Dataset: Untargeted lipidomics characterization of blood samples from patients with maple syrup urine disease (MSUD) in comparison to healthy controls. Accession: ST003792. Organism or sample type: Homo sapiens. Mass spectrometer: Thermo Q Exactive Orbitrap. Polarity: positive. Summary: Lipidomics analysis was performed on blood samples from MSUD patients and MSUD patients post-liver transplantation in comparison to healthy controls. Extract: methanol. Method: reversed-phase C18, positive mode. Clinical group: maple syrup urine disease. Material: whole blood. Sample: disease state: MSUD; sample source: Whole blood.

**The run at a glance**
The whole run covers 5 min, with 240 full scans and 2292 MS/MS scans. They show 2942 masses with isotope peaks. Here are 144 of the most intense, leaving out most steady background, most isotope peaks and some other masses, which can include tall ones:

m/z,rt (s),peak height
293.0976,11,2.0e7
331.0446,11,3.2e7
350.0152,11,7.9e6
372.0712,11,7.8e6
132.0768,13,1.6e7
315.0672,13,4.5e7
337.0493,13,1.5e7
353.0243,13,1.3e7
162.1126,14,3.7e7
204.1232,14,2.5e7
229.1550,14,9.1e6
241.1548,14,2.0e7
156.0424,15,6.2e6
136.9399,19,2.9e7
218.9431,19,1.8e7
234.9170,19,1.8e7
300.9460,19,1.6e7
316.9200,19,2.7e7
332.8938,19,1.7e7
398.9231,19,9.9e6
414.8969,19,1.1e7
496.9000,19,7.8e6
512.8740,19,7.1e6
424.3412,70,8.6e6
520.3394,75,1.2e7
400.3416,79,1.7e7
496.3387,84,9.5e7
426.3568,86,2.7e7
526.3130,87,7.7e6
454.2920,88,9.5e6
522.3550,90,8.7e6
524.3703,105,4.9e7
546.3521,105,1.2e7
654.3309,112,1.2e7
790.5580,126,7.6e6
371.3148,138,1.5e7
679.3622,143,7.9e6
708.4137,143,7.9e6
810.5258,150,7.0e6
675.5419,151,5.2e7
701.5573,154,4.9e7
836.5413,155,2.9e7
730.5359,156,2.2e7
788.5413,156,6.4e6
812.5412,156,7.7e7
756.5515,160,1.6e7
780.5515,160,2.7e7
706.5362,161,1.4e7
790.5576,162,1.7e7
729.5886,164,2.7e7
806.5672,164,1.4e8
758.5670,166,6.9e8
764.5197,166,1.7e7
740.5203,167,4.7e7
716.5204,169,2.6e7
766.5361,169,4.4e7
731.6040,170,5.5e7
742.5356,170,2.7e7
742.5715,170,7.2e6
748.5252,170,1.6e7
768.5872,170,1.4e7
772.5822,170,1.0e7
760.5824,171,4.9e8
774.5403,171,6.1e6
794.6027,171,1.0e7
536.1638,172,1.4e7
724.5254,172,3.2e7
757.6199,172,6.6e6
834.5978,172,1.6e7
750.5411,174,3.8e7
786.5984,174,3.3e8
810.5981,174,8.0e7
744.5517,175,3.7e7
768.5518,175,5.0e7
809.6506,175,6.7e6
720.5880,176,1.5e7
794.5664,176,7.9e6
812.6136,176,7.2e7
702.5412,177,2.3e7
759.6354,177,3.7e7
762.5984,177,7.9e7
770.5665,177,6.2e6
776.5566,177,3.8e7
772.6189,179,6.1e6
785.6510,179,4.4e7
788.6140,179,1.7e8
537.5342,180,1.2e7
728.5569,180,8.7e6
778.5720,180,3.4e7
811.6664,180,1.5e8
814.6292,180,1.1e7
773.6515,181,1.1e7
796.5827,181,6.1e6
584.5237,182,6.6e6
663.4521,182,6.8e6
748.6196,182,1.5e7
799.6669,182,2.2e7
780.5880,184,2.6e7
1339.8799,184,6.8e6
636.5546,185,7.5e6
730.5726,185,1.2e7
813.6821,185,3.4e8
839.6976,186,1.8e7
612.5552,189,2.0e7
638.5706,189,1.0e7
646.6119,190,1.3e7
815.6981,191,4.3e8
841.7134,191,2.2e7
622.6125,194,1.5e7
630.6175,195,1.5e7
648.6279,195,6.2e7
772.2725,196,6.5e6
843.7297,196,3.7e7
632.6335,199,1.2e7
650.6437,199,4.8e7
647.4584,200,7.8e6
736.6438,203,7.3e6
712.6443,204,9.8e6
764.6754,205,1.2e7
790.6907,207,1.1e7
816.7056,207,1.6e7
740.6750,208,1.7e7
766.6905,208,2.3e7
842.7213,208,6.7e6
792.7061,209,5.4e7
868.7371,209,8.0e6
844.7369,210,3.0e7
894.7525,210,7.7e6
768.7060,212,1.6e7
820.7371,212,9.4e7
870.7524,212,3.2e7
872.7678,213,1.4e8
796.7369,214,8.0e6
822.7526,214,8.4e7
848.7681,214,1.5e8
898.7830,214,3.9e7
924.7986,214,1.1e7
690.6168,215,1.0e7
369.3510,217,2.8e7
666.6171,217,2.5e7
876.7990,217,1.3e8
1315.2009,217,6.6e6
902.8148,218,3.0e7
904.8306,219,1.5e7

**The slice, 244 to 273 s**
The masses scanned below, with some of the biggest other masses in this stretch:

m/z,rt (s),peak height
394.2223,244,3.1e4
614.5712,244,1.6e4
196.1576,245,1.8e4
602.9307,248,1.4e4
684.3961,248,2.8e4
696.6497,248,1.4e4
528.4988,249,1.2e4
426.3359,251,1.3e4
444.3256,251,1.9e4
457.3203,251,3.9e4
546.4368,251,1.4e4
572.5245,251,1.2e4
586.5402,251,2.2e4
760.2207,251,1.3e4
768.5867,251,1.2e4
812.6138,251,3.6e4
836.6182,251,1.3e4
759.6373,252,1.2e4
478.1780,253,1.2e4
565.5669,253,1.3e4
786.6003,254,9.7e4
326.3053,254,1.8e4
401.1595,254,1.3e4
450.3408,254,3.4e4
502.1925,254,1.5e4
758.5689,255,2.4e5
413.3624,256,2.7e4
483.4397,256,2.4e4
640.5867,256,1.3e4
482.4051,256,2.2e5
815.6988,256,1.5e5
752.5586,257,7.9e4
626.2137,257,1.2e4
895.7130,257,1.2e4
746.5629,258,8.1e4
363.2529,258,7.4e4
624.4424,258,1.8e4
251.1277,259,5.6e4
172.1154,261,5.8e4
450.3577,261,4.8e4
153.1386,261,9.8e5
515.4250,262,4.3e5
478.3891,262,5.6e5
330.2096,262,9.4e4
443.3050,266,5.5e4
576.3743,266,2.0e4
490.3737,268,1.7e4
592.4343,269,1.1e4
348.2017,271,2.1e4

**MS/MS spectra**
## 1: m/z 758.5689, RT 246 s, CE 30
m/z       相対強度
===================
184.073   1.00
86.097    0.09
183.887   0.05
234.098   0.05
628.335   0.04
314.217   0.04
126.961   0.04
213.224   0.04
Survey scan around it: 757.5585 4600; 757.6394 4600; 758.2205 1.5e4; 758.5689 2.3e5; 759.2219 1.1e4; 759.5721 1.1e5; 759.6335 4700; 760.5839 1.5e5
phosphatidylcholine; PC 34:2; C42H80NO8P; [M+H]+.
Peaks:
m/z 86.097 C5H12N+

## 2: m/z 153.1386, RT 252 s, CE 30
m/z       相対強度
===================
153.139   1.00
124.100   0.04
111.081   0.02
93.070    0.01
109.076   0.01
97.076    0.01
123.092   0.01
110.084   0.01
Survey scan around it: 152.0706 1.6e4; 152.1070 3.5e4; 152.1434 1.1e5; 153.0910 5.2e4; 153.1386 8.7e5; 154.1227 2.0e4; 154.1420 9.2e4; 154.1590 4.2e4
Ion formula C9H17N2+; adduct and structure open.
Peaks:
m/z 153.139 C9H17N2+ (precursor)
m/z 123.092 C7H11N2+ loss of C2H6
m/z 109.076 C6H9N2+ loss of C3H8
m/z 97.076 C5H9N2+ loss of C4H8
m/z 93.070 C7H9+ loss of C2H8N2

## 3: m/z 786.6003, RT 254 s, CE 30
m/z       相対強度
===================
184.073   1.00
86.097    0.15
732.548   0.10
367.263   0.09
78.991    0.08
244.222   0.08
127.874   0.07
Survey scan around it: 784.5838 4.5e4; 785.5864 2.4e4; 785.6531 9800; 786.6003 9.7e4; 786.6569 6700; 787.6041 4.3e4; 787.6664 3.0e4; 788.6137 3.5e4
PC 36:2, C44H84NO8P, [M+H]+; phosphatidylcholine by its class-specific fragments. Sum composition; the individual chains are not resolved.
Peaks:
m/z 86.097 C5H12N+

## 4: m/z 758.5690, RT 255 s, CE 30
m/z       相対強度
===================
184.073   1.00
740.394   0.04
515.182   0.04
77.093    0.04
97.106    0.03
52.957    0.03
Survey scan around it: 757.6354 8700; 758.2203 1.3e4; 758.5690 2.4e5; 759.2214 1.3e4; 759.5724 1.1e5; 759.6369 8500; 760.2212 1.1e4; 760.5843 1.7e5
PC 34:2, C42H80NO8P, [M+H]+; phosphatidylcholine by its class-specific fragments. Sum composition; the individual chains are not resolved.
Peaks:
m/z 184.073 C5H15NO4P+

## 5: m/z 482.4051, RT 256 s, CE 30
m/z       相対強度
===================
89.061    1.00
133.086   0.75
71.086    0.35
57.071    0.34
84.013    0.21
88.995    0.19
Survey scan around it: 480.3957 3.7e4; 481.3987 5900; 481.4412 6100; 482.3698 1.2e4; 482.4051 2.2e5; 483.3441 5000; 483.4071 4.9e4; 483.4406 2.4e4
C25H56NO7+; most likely C25H52O7 as [M+NH4]+. No structure assigned. Class: Organooxygen compounds.
Peaks:
m/z 71.086 C5H11+
m/z 57.071 C4H9+

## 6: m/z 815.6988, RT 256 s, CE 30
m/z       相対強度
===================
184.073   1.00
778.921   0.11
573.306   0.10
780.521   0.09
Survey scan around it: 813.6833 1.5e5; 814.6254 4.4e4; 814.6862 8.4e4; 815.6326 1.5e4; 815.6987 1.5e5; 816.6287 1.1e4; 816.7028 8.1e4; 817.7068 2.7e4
C47H96N2O6P+; most likely C47H95N2O6P as [M+H]+. No structure assigned. Class: Sphingolipids.
Peaks:
m/z 184.073 C5H15NO4P+

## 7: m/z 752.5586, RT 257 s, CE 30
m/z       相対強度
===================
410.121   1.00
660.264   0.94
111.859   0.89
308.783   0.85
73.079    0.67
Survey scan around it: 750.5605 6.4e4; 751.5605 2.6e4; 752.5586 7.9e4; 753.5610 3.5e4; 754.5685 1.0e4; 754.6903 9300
Ion formula probably C43H79NO7P+. Some main peaks are unassigned, so the spectrum may be mixed.

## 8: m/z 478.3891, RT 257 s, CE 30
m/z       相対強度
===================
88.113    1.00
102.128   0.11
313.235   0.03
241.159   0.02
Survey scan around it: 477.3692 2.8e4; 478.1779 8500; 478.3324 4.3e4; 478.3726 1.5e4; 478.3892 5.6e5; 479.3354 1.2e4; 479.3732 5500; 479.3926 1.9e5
Ion formula probably C29H52NO4+.
Peaks:
m/z 102.128 C6H16N+
m/z 88.113 C5H14N+

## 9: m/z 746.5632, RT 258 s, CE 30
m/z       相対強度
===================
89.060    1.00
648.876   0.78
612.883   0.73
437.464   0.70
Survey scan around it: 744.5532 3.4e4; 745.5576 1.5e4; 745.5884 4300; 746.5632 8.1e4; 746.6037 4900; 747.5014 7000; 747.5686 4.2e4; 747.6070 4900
Ion formula probably C37H80NO13+. This scan alone may not settle the call.

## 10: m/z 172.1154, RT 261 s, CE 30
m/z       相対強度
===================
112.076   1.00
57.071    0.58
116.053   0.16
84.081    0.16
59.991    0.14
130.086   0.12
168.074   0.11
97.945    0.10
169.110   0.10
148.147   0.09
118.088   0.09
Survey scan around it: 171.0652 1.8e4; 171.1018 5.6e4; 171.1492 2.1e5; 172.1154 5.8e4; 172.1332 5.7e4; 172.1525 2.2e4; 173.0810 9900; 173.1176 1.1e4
Ion formula probably C9H18NS+. This spectrum alone may not be enough to confirm it. The spectrum may be mixed.

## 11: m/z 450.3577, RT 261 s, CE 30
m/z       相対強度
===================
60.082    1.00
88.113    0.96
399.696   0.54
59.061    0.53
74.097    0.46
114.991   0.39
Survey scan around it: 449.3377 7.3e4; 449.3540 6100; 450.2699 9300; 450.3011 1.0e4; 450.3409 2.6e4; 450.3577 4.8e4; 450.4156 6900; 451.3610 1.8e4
Ion formula probably C27H48NO4+. This ion alone may not settle the call. The spectrum may be mixed.

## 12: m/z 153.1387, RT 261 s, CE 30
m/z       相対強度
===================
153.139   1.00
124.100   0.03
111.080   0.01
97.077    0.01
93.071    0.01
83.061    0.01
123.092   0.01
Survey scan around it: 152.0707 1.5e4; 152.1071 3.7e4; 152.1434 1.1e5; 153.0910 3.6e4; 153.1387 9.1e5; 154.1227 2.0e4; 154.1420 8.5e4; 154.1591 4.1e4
Ion formula C9H17N2+; adduct and structure open.
Peaks:
m/z 153.139 C9H17N2+ (precursor)
m/z 123.092 C7H11N2+ loss of C2H6
m/z 97.077 C5H9N2+ loss of C4H8
m/z 93.071 C7H9+ loss of C2H8N2
m/z 83.061 C4H7N2+ loss of C5H10

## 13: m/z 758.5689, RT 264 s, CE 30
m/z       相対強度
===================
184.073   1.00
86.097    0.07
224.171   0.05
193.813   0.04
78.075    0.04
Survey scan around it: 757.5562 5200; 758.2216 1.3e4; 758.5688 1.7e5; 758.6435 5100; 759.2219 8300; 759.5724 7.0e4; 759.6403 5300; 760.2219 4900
phosphatidylcholine; PC 34:2; C42H80NO8P; [M+H]+. Only the total of carbons and double bonds is known.
Peaks:
m/z 184.073 C5H15NO4P+
m/z 86.097 C5H12N+

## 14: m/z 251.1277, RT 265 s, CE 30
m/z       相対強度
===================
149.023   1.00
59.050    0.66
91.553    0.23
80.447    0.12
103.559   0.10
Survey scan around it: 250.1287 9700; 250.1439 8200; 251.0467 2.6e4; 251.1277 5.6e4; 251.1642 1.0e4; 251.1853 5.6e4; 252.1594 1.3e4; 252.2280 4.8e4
C14H19O4+; most likely C14H18O4 as [M+H]+. No structure assigned. Class: Benzene and substituted derivatives. This scan alone may not settle the call. The spectrum may be mixed.
Chance of each structure for C14H18O4 [M+H]+:
Dipropyl phthalate, CCCOC(=O)c1ccccc1C(=O)OCCC (0.13)
2-O-butyl 1-O-ethyl benzene-1,2-dicarboxylate, CCCCOC(=O)c1ccccc1C(=O)OCC (0.06)
Diisopropyl phthalate, CC(C)OC(=O)c1ccccc1C(=O)OC(C)C (0.03)
not listed (0.78)
Peaks:
m/z 149.023 C8H5O3+
m/z 59.050 C3H7O+

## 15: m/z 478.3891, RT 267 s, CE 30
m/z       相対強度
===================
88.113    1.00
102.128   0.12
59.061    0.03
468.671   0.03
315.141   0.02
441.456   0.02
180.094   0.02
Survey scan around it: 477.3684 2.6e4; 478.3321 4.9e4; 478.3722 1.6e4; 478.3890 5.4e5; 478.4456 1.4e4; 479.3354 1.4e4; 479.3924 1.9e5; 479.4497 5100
Ion formula C29H52NO4+; adduct and structure open.
Peaks:
m/z 102.128 C6H16N+
m/z 88.113 C5H14N+

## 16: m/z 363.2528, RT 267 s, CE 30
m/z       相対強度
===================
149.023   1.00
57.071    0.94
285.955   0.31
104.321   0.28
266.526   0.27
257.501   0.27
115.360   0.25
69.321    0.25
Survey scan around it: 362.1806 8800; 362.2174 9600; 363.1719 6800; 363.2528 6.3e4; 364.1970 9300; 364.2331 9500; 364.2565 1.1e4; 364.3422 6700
[M+H]+ of C22H34O4; probably Diheptyl phthalate, CCCCCCCOC(=O)c1ccccc1C(=O)OCCCCCCC or a near isomer. Class: Benzene and substituted derivatives.
Peaks:
m/z 149.023 C8H5O3+
m/z 57.071 C4H9+

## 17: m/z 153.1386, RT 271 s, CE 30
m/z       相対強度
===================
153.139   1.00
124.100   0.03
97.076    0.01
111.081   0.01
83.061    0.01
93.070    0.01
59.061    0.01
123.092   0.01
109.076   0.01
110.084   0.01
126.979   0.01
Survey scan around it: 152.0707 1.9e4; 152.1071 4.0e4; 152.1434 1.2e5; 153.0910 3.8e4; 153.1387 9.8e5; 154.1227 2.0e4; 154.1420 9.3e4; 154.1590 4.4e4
Ion formula C9H17N2+; adduct and structure open.
Peaks:
m/z 153.139 C9H17N2+ (precursor)
m/z 123.092 C7H11N2+ loss of C2H6
m/z 109.076 C6H9N2+ loss of C3H8
m/z 97.076 C5H9N2+ loss of C4H8
m/z 93.070 C7H9+ loss of C2H8N2
m/z 83.061 C4H7N2+ loss of C5H10
m/z 59.061 C2H7N2+ loss of C7H10

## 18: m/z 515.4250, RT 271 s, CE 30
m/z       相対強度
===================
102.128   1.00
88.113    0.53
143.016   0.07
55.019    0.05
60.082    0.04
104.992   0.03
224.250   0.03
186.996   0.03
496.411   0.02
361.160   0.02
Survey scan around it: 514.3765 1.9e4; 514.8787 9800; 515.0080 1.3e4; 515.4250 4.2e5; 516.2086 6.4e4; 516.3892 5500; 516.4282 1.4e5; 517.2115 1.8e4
No confident formula. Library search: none.

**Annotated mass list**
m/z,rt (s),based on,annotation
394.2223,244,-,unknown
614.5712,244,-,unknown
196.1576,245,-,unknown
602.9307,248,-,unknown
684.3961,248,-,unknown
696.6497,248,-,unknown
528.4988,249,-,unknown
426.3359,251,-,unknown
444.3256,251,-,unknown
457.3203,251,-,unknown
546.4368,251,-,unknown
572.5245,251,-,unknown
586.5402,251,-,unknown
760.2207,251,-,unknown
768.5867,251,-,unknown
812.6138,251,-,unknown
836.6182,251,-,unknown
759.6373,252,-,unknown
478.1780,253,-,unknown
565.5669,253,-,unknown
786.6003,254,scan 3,"PC 36:2, C44H84NO8P [M+H]+"
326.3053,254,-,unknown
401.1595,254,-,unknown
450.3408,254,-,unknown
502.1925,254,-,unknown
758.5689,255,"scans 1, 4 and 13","PC 34:2, C42H80NO8P [M+H]+"
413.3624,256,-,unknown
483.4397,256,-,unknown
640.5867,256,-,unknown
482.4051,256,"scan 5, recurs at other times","probably C25H52O7 [M+NH4]+ (perhaps background, or a peak's tail)"
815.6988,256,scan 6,probably C47H95N2O6P [M+H]+
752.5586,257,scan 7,tentatively C43H79NO7P+ (the spectrum may be mixed)
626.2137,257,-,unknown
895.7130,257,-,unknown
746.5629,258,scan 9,tentatively C37H80NO13+
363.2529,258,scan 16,"likely Diheptyl phthalate or an isomer, C22H34O4 [M+H]+, usually a lab contaminant"
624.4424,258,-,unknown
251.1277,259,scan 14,probably C14H18O4 [M+H]+ (the spectrum may be mixed)
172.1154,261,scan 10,tentatively C9H18NS+ (the spectrum may be mixed)
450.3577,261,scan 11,tentatively C27H48NO4+ (the spectrum may be mixed)
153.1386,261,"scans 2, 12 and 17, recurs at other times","C9H17N2+ (perhaps background, or a peak's tail)"
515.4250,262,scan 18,unknown
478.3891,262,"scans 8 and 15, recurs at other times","tentatively C29H52NO4+ (perhaps background, or a peak's tail)"
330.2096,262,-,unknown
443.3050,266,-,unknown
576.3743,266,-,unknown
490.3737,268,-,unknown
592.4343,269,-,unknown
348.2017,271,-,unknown